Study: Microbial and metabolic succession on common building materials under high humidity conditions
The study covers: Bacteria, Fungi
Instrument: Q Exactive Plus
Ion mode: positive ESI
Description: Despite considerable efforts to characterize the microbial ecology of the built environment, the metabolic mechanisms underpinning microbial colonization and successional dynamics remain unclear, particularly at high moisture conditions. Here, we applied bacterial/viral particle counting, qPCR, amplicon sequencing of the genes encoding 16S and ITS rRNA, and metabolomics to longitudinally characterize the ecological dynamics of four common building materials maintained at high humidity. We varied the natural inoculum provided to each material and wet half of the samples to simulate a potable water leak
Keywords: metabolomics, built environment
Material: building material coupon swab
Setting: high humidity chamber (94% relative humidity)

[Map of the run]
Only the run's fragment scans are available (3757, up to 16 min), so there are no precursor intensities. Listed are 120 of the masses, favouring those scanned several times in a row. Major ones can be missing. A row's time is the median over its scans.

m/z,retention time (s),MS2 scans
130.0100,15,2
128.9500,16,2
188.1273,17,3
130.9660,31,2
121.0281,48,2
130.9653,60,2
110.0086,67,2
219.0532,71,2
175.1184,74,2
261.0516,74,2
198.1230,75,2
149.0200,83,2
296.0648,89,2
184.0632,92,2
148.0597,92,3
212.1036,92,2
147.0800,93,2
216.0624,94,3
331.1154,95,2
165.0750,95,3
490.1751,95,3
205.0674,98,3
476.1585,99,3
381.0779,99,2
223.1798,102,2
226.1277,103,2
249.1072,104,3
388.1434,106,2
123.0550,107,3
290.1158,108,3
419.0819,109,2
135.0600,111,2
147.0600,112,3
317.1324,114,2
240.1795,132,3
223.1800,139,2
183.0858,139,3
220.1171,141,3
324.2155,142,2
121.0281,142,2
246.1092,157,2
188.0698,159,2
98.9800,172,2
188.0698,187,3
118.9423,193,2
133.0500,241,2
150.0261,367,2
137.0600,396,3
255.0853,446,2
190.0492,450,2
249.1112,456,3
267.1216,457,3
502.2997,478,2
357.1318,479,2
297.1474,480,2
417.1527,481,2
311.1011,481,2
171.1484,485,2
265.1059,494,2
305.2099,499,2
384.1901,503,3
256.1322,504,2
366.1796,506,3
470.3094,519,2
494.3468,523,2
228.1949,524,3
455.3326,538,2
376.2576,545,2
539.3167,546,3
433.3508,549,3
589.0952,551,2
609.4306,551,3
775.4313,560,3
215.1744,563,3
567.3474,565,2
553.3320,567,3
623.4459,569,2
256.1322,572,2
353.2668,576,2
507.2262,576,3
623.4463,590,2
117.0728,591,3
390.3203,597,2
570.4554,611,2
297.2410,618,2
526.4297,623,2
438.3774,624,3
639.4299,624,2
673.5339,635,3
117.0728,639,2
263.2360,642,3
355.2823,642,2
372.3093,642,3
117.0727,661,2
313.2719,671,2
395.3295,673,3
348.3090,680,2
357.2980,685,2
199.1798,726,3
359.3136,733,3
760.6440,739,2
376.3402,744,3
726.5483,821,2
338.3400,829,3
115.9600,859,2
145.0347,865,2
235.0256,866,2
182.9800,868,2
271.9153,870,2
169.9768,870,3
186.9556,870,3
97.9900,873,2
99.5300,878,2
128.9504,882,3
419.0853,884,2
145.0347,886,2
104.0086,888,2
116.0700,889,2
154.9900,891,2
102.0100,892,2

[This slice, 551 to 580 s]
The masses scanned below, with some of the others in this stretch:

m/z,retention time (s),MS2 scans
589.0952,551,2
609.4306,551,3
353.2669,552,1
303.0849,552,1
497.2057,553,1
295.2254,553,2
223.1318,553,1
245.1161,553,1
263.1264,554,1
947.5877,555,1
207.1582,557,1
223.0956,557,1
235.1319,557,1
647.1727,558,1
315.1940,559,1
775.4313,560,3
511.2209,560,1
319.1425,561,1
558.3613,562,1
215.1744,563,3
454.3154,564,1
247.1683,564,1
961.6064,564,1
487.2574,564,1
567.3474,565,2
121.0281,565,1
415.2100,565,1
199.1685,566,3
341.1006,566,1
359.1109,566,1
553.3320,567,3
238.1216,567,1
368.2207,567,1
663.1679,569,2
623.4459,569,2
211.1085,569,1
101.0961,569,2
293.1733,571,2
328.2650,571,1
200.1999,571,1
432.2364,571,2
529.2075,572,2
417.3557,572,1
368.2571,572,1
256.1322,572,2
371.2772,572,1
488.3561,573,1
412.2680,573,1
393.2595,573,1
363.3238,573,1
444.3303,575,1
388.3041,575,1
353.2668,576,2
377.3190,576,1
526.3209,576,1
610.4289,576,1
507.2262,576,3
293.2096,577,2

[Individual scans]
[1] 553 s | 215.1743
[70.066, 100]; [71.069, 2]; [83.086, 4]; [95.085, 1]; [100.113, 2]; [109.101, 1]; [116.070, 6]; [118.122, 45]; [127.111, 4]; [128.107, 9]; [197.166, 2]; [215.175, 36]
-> Composition C11H23N2O2+; not identified further. Likely class: Carboxylic acids and derivatives.
Annotated peaks: m/z 70.066 C4H8N+; m/z 83.086 C6H11+; m/z 116.070 C5H10NO2+; m/z 118.122 C6H16NO+; m/z 127.111 C8H15O+; m/z 128.107 C7H14NO+; m/z 215.175 precursor

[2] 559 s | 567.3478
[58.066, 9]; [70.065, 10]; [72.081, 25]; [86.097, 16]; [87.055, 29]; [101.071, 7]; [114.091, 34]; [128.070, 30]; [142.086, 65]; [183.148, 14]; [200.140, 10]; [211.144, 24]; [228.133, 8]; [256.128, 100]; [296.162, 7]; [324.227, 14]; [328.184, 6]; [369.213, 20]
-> Fragments with one fitting formula: 114.091 C6H12NO+, 101.071 C4H9N2O+, 87.055 C3H7N2O+, 86.097 C5H12N+, 72.081 C4H10N+, 70.065 C4H8N+, 58.066 C3H8N+.

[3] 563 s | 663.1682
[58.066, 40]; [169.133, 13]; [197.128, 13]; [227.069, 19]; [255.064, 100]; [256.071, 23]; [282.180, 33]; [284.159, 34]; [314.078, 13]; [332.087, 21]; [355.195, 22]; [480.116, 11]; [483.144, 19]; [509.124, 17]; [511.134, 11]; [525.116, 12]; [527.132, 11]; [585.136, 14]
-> Best ion formula, uncertain: C34H31O14+. This scan alone may not settle the call.
Annotated peaks: m/z 227.069 C14H11O3+; m/z 255.064 C15H11O4+; m/z 314.078 C17H14O6+•; m/z 332.087 C17H16O7+•; m/z 483.144 C29H23O7+; m/z 509.124 C30H21O8+; m/z 525.116 C30H21O9+; m/z 527.132 C30H23O9+; m/z 585.136 C32H25O11+
Possible structures for C34H30O14 [M+H]+ (probability): Viriditoxin, COC(=O)CC1Cc2cc3c(-c4c(OC)cc(O)c5c(O)c6c(cc45)CC(CC(=O)OC)OC6=O)c(OC)cc(O)c3c(O)c2C(=O)O1 (0.14); something else (0.86)

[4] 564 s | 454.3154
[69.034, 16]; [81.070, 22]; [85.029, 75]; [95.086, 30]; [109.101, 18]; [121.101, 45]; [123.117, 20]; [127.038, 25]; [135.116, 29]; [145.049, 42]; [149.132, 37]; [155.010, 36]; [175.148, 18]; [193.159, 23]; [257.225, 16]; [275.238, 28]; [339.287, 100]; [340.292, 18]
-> Likely formula C25H40O6 ([M+NH4]+, ion C25H44NO6+).
Annotated peaks: m/z 69.034 C4H5O+; m/z 81.070 C6H9+; m/z 85.029 C4H5O2+; m/z 95.086 C7H11+; m/z 109.101 C8H13+; m/z 121.101 C9H13+; m/z 123.117 C9H15+; m/z 127.038 C6H7O3+; m/z 135.116 C10H15+; m/z 145.049 C6H9O4+; m/z 149.132 C11H17+; m/z 175.148 C13H19+; m/z 193.159 C13H21O+; m/z 257.225 C19H29+; m/z 275.238 C19H31O+; m/z 339.287 C21H39O3+

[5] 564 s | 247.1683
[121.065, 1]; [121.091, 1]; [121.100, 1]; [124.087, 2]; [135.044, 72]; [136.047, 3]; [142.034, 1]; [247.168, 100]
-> Composition C16H23O2+; not identified further.
Annotated peaks: m/z 135.044 C8H7O2+; m/z 247.168 precursor
Possible structures for C16H22O2 [M+H]+ (probability): 2-hexyl-6-methyl-2,3-dihydrochromen-4-one, CCCCCCC1CC(=O)c2cc(C)ccc2O1 (0.10); 1-(4-methoxyphenyl)non-2-en-1-one, CCCCCCC=CC(=O)c1ccc(OC)cc1 (0.05); something else (0.85)

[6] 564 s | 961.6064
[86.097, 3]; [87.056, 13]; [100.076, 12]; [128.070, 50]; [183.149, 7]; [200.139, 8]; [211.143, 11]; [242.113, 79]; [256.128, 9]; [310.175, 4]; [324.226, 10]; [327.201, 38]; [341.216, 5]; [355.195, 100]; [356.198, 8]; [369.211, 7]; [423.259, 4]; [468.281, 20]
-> Fragments with one fitting formula: 100.076 C5H10NO+, 87.056 C3H7N2O+.

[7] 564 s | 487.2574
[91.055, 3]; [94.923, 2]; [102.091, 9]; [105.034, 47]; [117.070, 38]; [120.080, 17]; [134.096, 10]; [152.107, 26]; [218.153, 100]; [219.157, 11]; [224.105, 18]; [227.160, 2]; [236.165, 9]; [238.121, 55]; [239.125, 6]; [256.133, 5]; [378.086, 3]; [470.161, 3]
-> Fragments with one fitting formula: 134.096 C9H12N+, 120.080 C8H10N+, 117.070 C9H9+, 102.091 C5H12NO+.

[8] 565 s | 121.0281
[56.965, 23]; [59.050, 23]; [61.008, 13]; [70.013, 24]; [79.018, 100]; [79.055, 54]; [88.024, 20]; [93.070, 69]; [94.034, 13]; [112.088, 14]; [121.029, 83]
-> Best ion formula, uncertain: C7H5O2+. This scan alone may not settle the call.

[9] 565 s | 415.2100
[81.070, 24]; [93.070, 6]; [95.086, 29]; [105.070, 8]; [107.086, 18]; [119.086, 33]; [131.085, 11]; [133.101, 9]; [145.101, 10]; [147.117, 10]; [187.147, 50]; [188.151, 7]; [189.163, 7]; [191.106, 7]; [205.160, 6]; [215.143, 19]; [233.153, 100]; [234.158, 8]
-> Likely formula C24H30O6 ([M+H]+, ion C24H31O6+).
Annotated peaks: m/z 81.070 C6H9+; m/z 93.070 C7H9+; m/z 95.086 C7H11+; m/z 105.070 C8H9+; m/z 107.086 C8H11+; m/z 119.086 C9H11+; m/z 131.085 C10H11+; m/z 133.101 C10H13+; m/z 145.101 C11H13+; m/z 147.117 C11H15+; m/z 187.147 C14H19+; m/z 189.163 C14H21+; m/z 191.106 C12H15O2+; m/z 205.160 C14H21O+; m/z 215.143 C15H19O+; m/z 233.153 C15H21O2+
Possible structures for C24H30O6 [M+H]+ (probability): CC(=O)OCC1(C)CCCC2(C)C3COC(=O)C3CC(OC(=O)c3ccccc3)C12 (0.16); C=CC1(C(=O)O)CC(OC(=O)c2ccccc2)C(C(C)C)C(OC(C)=O)C1C(=C)C (0.05); something else (0.79)

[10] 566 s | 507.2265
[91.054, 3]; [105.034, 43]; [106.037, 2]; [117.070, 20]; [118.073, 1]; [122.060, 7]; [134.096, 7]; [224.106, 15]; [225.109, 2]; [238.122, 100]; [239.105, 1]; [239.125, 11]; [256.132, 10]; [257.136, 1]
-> Level 2: Asperphenamate | C32H30N2O4 | [M+H]+ | O=C(NC(COC(=O)C(Cc1ccccc1)NC(=O)c1ccccc1)Cc1ccccc1)c1ccccc1. Belongs to Carboxylic acids and derivatives.
Annotated peaks: m/z 105.034 C7H5O+ benzoyl; m/z 117.070 C9H9+; m/z 122.060 C7H8NO+ (*NC(=O)c1ccccc1); m/z 134.096 C9H12N+; m/z 224.106 C15H14NO+ (*C(Cc1ccccc1)NC(=O)c1ccccc1); m/z 238.122 C16H16NO+ (*CC(Cc1ccccc1)NC(=O)c1ccccc1); m/z 256.132 C16H18NO2+

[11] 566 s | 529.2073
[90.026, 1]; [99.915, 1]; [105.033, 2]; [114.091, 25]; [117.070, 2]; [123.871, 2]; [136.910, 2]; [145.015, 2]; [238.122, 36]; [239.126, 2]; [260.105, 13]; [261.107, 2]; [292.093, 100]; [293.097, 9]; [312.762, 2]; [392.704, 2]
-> Appears at about the same time as scan 10, and the two masses fit one molecule, C32H30N2O4, as [M+H]+ there and [M+Na]+ here. [M+Na]+ of C32H30N2O4: Asperphenamate, O=C(NC(COC(=O)C(Cc1ccccc1)NC(=O)c1ccccc1)Cc1ccccc1)c1ccccc1.
Annotated peaks: m/z 114.091 C6H12NO+; m/z 238.122 C16H16NO+ (*CC(Cc1ccccc1)NC(=O)c1ccccc1); m/z 260.105 C16H15NNaO+; m/z 292.093 C16H15NNaO3+
Possible structures for C32H30N2O4 [M+Na]+ (probability): Asperphenamate, O=C(NC(COC(=O)C(Cc1ccccc1)NC(=O)c1ccccc1)Cc1ccccc1)c1ccccc1 (0.95); something else (0.05)

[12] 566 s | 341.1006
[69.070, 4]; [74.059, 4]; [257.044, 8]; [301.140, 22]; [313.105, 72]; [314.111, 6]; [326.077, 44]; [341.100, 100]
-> Best ion formula, uncertain: C19H17O6+.
Annotated peaks: m/z 69.070 C5H9+; m/z 257.044 C14H9O5+; m/z 313.105 C18H17O5+; m/z 326.077 C18H14O6+•; m/z 341.100 precursor

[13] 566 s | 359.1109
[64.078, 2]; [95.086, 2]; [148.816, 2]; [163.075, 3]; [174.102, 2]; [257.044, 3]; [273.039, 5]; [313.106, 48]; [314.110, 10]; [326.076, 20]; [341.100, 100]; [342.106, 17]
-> Likely formula C19H18O7 ([M+H]+, ion C19H19O7+).
Annotated peaks: m/z 273.039 C14H9O6+; m/z 313.106 C18H17O5+; m/z 326.076 C18H14O6+•; m/z 341.100 C19H17O6+

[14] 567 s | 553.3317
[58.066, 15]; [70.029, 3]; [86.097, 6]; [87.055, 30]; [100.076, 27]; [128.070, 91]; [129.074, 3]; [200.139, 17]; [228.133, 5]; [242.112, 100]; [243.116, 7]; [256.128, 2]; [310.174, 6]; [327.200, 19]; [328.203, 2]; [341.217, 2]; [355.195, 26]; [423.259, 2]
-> Best ion formula, uncertain: C26H45N6O7+.
Annotated peaks: m/z 58.066 C3H8N+; m/z 86.097 C5H12N+; m/z 87.055 C3H7N2O+; m/z 100.076 C5H10NO+; m/z 128.070 C6H10NO2+; m/z 200.139 C9H18N3O2+; m/z 242.112 C10H16N3O4+; m/z 355.195 C16H27N4O5+

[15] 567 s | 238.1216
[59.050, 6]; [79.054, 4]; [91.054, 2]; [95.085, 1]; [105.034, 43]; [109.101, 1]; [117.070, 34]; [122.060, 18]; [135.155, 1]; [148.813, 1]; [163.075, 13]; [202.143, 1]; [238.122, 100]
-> Composition C16H16NO+; not identified further.
Annotated peaks: m/z 59.050 C3H7O+; m/z 79.054 C6H7+; m/z 105.034 C7H5O+; m/z 117.070 C9H9+; m/z 122.060 C7H8NO+; m/z 238.122 precursor

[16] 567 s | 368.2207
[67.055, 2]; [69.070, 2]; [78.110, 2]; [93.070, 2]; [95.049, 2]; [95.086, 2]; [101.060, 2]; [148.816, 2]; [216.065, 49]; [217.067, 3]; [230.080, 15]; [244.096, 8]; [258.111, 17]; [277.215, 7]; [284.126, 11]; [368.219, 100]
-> Composition C23H30NO3+; not identified further.
Annotated peaks: m/z 67.055 C5H7+; m/z 69.070 C5H9+; m/z 93.070 C7H9+; m/z 95.049 C6H7O+; m/z 95.086 C7H11+; m/z 101.060 C5H9O2+; m/z 216.065 C12H10NO3+; m/z 230.080 C13H12NO3+; m/z 244.096 C14H14NO3+; m/z 258.111 C15H16NO3+; m/z 284.126 C17H18NO3+; m/z 368.219 precursor

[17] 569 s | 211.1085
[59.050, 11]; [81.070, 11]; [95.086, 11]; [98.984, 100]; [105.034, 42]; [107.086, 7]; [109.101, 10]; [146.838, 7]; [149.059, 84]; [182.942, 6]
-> Best ion formula, uncertain: C8H20O4P+. Likely class: Organic phosphoric acids and derivatives.
Annotated peaks: m/z 59.050 C3H7O+; m/z 81.070 C6H9+; m/z 95.086 C7H11+; m/z 98.984 H4O4P+; m/z 107.086 C8H11+; m/z 109.101 C8H13+

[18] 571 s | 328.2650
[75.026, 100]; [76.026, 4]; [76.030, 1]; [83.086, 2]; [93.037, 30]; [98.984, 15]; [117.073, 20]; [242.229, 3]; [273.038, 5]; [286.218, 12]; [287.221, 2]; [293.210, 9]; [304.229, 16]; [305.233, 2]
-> Formula candidates: C19H38NOS+, score 0.45. Precursor loses C3H6 to 286.218.

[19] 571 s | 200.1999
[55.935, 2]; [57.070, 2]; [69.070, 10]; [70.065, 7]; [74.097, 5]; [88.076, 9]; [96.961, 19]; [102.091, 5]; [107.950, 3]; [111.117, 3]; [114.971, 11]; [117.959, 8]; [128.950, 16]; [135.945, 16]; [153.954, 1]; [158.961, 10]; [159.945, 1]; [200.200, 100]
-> Likely formula C12H25NO ([M+H]+, ion C12H26NO+).

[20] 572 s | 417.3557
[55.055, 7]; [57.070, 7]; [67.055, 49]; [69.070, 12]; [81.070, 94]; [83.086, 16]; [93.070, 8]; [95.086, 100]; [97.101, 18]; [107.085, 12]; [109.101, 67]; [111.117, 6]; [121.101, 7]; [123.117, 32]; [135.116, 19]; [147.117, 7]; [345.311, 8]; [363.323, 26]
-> Likely formula C24H48O5 ([M+H]+, ion C24H49O5+).
Annotated peaks: m/z 55.055 C4H7+; m/z 57.070 C4H9+; m/z 67.055 C5H7+; m/z 69.070 C5H9+; m/z 81.070 C6H9+; m/z 83.086 C6H11+; m/z 93.070 C7H9+; m/z 95.086 C7H11+; m/z 97.101 C7H13+; m/z 107.085 C8H11+; m/z 109.101 C8H13+; m/z 111.117 C8H15+; m/z 121.101 C9H13+; m/z 123.117 C9H15+; m/z 135.116 C10H15+; m/z 147.117 C11H15+

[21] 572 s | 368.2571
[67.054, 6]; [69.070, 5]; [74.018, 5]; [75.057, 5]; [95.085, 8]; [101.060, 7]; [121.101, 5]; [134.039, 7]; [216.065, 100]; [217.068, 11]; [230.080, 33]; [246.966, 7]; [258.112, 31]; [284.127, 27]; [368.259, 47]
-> Best ion formula, uncertain: C24H34NO2+. This scan alone may not settle the call.

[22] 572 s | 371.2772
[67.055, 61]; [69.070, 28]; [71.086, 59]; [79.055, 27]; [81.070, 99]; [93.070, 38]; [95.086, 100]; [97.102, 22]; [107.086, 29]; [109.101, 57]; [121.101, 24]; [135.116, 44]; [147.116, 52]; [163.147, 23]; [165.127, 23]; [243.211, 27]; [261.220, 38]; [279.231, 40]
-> Likely formula C21H38O5 ([M+H]+, ion C21H39O5+).
Annotated peaks: m/z 67.055 C5H7+; m/z 69.070 C5H9+; m/z 71.086 C5H11+; m/z 79.055 C6H7+; m/z 81.070 C6H9+; m/z 93.070 C7H9+; m/z 95.086 C7H11+; m/z 97.102 C7H13+; m/z 107.086 C8H11+; m/z 109.101 C8H13+; m/z 121.101 C9H13+; m/z 135.116 C10H15+; m/z 147.116 C11H15+; m/z 163.147 C12H19+; m/z 165.127 C11H17O+; m/z 243.211 C18H27+; m/z 261.220 C18H29O+; m/z 279.231 C18H31O2+

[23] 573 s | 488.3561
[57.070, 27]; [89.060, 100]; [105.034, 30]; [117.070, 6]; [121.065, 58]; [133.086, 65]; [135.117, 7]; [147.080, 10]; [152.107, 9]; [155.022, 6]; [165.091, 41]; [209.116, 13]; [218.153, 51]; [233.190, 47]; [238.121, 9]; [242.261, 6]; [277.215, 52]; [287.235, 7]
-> Composition C26H50NO7+; not identified further.
Annotated peaks: m/z 57.070 C4H9+; m/z 105.034 C7H5O+; m/z 117.070 C9H9+; m/z 121.065 C8H9O+; m/z 135.117 C10H15+; m/z 147.080 C10H11O+; m/z 152.107 C9H14NO+; m/z 165.091 C10H13O2+; m/z 209.116 C12H17O3+; m/z 218.153 C14H20NO+; m/z 233.190 C16H25O+; m/z 238.121 C16H16NO+

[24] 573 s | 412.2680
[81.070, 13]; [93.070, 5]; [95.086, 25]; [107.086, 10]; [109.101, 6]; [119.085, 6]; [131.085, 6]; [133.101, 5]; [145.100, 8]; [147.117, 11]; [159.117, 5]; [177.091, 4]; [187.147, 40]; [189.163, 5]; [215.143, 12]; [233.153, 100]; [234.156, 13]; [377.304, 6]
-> Likely formula C22H34O6 ([M+NH4]+, ion C22H38NO6+). Likely class: Prenol lipids.
Annotated peaks: m/z 81.070 C6H9+; m/z 93.070 C7H9+; m/z 95.086 C7H11+; m/z 107.086 C8H11+; m/z 109.101 C8H13+; m/z 119.085 C9H11+; m/z 131.085 C10H11+; m/z 133.101 C10H13+; m/z 147.117 C11H15+; m/z 159.117 C12H15+; m/z 177.091 C11H13O2+; m/z 187.147 C14H19+; m/z 189.163 C14H21+; m/z 215.143 C15H19O+; m/z 233.153 C15H21O2+

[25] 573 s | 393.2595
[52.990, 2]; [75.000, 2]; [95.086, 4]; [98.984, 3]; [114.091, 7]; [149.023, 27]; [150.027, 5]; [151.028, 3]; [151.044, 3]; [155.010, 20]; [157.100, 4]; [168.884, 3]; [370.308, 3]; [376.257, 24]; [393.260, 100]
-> Comes out with scan 22, and the two masses fit one molecule, C21H38O5, as [M+H]+ there and [M+Na]+ here. So this ion is probably C21H38NaO5+.
Annotated peaks: m/z 95.086 C7H11+; m/z 157.100 C12H13+; m/z 393.260 precursor

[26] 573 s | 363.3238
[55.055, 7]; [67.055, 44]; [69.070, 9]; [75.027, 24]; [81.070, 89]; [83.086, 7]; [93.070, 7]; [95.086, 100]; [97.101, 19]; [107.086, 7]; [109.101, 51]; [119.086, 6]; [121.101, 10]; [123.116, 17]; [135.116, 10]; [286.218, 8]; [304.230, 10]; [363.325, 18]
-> Composition C24H43O2+; not identified further. Likely class: Fatty Acyls.
Annotated peaks: m/z 55.055 C4H7+; m/z 67.055 C5H7+; m/z 69.070 C5H9+; m/z 81.070 C6H9+; m/z 83.086 C6H11+; m/z 93.070 C7H9+; m/z 95.086 C7H11+; m/z 97.101 C7H13+; m/z 107.086 C8H11+; m/z 109.101 C8H13+; m/z 119.086 C9H11+; m/z 121.101 C9H13+; m/z 123.116 C9H15+; m/z 135.116 C10H15+; m/z 363.325 precursor

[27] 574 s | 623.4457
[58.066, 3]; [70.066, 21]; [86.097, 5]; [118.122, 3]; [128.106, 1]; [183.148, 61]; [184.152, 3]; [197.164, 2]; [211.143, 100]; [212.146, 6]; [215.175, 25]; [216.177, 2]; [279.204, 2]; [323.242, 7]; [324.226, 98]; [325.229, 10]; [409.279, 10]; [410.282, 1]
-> [M+H]+ of C32H58N6O6; a weak lead is CCC(C)C(NC(=O)C1CCCN1)C(=O)NC(CC(C)C)C(=O)NC(C)(C)C(=O)N1CCCC1C(=O)NC(CO)CC(C)C or something close to it. Likely class: Polypeptides.
Annotated peaks: m/z 70.066 C4H8N+; m/z 86.097 C5H12N+; m/z 183.148 C10H19N2O+; m/z 211.143 C11H19N2O2+; m/z 215.175 C11H23N2O2+; m/z 409.279 C21H37N4O4+
Possible structures for C32H58N6O6 [M+H]+ (probability): CCC(C)C(NC(=O)C1CCCN1)C(=O)NC(CC(C)C)C(=O)NC(C)(C)C(=O)N1CCCC1C(=O)NC(CO)CC(C)C (0.17); CC(C)CC(CO)NC(=O)C1CCCN1C(=O)C(C)(C)NC(=O)C(CC(C)C)NC(=O)C1CCCN1C(=O)C(N)CC(C)C (in silico) (0.03); something else (0.80)

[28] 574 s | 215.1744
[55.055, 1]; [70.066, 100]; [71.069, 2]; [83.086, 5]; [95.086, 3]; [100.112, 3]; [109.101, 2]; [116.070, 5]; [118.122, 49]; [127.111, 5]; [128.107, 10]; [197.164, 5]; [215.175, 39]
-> Composition C11H23N2O2+; not identified further. Likely class: Carboxylic acids and derivatives.
Annotated peaks: m/z 70.066 C4H8N+; m/z 83.086 C6H11+; m/z 116.070 C5H10NO2+; m/z 118.122 C6H16NO+; m/z 127.111 C8H15O+; m/z 128.107 C7H14NO+; m/z 197.164 C11H21N2O+; m/z 215.175 precursor

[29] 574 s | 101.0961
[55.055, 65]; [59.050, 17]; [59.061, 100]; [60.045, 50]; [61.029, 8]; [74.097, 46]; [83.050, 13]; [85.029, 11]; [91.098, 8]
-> Best ion formula, uncertain: C6H13O+. This scan alone may not settle the call. Some main peaks are unassigned, so the spectrum may be mixed.

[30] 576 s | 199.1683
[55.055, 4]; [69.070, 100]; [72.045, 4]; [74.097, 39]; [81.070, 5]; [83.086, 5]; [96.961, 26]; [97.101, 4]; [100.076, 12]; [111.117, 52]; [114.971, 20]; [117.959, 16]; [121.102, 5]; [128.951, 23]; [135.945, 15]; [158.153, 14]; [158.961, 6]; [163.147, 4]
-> Composition C12H23O2+; not identified further. This scan alone may not settle the call.

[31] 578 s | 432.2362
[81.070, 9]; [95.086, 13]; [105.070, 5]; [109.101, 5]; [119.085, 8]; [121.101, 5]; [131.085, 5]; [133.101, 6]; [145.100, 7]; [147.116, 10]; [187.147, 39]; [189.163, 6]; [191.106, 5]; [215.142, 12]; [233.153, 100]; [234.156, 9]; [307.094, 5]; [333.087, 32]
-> Likely formula C24H30O6 ([M+NH4]+, ion C24H34NO6+).
Annotated peaks: m/z 81.070 C6H9+; m/z 95.086 C7H11+; m/z 105.070 C8H9+; m/z 109.101 C8H13+; m/z 119.085 C9H11+; m/z 121.101 C9H13+; m/z 131.085 C10H11+; m/z 133.101 C10H13+; m/z 145.100 C11H13+; m/z 147.116 C11H15+; m/z 187.147 C14H19+; m/z 189.163 C14H21+; m/z 191.106 C12H15O2+; m/z 215.142 C15H19O+; m/z 233.153 C15H21O2+

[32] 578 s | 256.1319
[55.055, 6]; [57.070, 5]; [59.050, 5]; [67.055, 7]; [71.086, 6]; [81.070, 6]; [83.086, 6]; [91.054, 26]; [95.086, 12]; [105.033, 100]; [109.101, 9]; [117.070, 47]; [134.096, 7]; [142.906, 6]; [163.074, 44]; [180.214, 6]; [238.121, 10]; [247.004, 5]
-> Likely formula C16H17NO2 ([M+H]+, ion C16H18NO2+). Likely class: Benzene and substituted derivatives.
Annotated peaks: m/z 55.055 C4H7+; m/z 57.070 C4H9+; m/z 59.050 C3H7O+; m/z 67.055 C5H7+; m/z 71.086 C5H11+; m/z 81.070 C6H9+; m/z 83.086 C6H11+; m/z 91.054 C7H7+; m/z 95.086 C7H11+; m/z 105.033 C7H5O+; m/z 109.101 C8H13+; m/z 117.070 C9H9+; m/z 134.096 C9H12N+; m/z 163.074 C10H11O2+; m/z 238.121 C16H16NO+

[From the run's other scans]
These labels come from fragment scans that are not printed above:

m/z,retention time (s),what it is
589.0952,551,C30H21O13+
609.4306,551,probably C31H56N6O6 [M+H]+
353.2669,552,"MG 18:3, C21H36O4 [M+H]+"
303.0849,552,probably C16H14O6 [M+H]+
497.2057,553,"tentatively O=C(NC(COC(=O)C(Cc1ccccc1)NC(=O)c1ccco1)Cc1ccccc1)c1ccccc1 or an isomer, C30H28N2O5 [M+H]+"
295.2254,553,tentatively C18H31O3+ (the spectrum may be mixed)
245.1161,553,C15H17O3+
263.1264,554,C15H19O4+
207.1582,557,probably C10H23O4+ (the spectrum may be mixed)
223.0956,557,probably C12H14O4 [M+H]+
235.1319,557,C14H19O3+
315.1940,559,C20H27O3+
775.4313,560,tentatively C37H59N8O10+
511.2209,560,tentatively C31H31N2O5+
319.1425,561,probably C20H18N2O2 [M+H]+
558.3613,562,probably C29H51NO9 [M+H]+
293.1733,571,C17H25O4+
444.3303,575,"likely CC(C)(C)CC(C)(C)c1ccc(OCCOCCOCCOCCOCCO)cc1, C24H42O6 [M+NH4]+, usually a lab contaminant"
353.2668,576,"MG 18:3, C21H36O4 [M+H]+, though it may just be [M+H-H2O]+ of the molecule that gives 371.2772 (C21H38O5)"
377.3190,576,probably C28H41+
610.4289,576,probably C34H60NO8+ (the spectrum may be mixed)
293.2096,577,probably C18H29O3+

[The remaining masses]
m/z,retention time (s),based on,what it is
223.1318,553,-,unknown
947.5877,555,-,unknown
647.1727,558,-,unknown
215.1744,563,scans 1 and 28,C11H23N2O2+
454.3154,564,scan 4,probably C25H40O6 [M+NH4]+
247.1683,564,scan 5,C16H23O2+
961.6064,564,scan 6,unknown
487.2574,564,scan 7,unknown
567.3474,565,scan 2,unknown
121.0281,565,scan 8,tentatively C7H5O2+
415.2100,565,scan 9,probably C24H30O6 [M+H]+
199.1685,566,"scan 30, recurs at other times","probably C12H23O2+ (perhaps background, or a peak's tail)"
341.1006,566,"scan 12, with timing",probably [M+H-H2O]+ of the molecule that gives 359.1109 (C19H18O7)
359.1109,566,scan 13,probably C19H18O7 [M+H]+
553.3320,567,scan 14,tentatively C26H45N6O7+
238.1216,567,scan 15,C16H16NO+
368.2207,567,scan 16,C23H30NO3+
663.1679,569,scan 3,tentatively C34H31O14+
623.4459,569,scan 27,"tentatively CCC(C)C(NC(=O)C1CCCN1)C(=O)NC(CC(C)C)C(=O)NC(C)(C)C(=O)N1CCCC1C(=O)NC(CO)CC(C)C or an isomer, C32H58N6O6 [M+H]+"
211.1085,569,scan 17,tentatively C8H20O4P+
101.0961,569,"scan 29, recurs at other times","tentatively C6H13O+ (the spectrum may be mixed) (perhaps background, or a peak's tail)"
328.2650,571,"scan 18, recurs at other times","unknown (perhaps background, or a peak's tail)"
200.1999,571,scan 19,probably C12H25NO [M+H]+
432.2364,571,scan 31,probably C24H30O6 [M+NH4]+
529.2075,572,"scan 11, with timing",probably [M+Na]+ of the molecule that gives 507.2262 (putatively Asperphenamate)
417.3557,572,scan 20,probably C24H48O5 [M+H]+
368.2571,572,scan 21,tentatively C24H34NO2+
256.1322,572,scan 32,probably C16H17NO2 [M+H]+
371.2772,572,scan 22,probably C21H38O5 [M+H]+
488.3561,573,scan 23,C26H50NO7+
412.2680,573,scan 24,probably C22H34O6 [M+NH4]+
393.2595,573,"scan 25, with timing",probably [M+Na]+ of the molecule that gives 371.2772 (C21H38O5)
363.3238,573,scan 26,C24H43O2+
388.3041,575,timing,probably [M+NH4]+ of the molecule that gives 371.2772 (C21H38O5)
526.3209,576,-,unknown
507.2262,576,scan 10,"putatively Asperphenamate, C32H30N2O4 [M+H]+"

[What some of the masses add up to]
- At 566 s, 2 masses probably come from one molecule, C19H18O7: 359.1109 [M+H]+ and 341.1006 [M+H-H2O]+.
- At 572 s, 3 masses probably come from one molecule, C21H38O5: 371.2772 [M+H]+, 393.2595 [M+Na]+ and 388.3041 [M+NH4]+.
- At 576 s, 2 masses probably come from one molecule, putatively Asperphenamate (C32H30N2O4): 507.2262 [M+H]+ and 529.2075 [M+Na]+.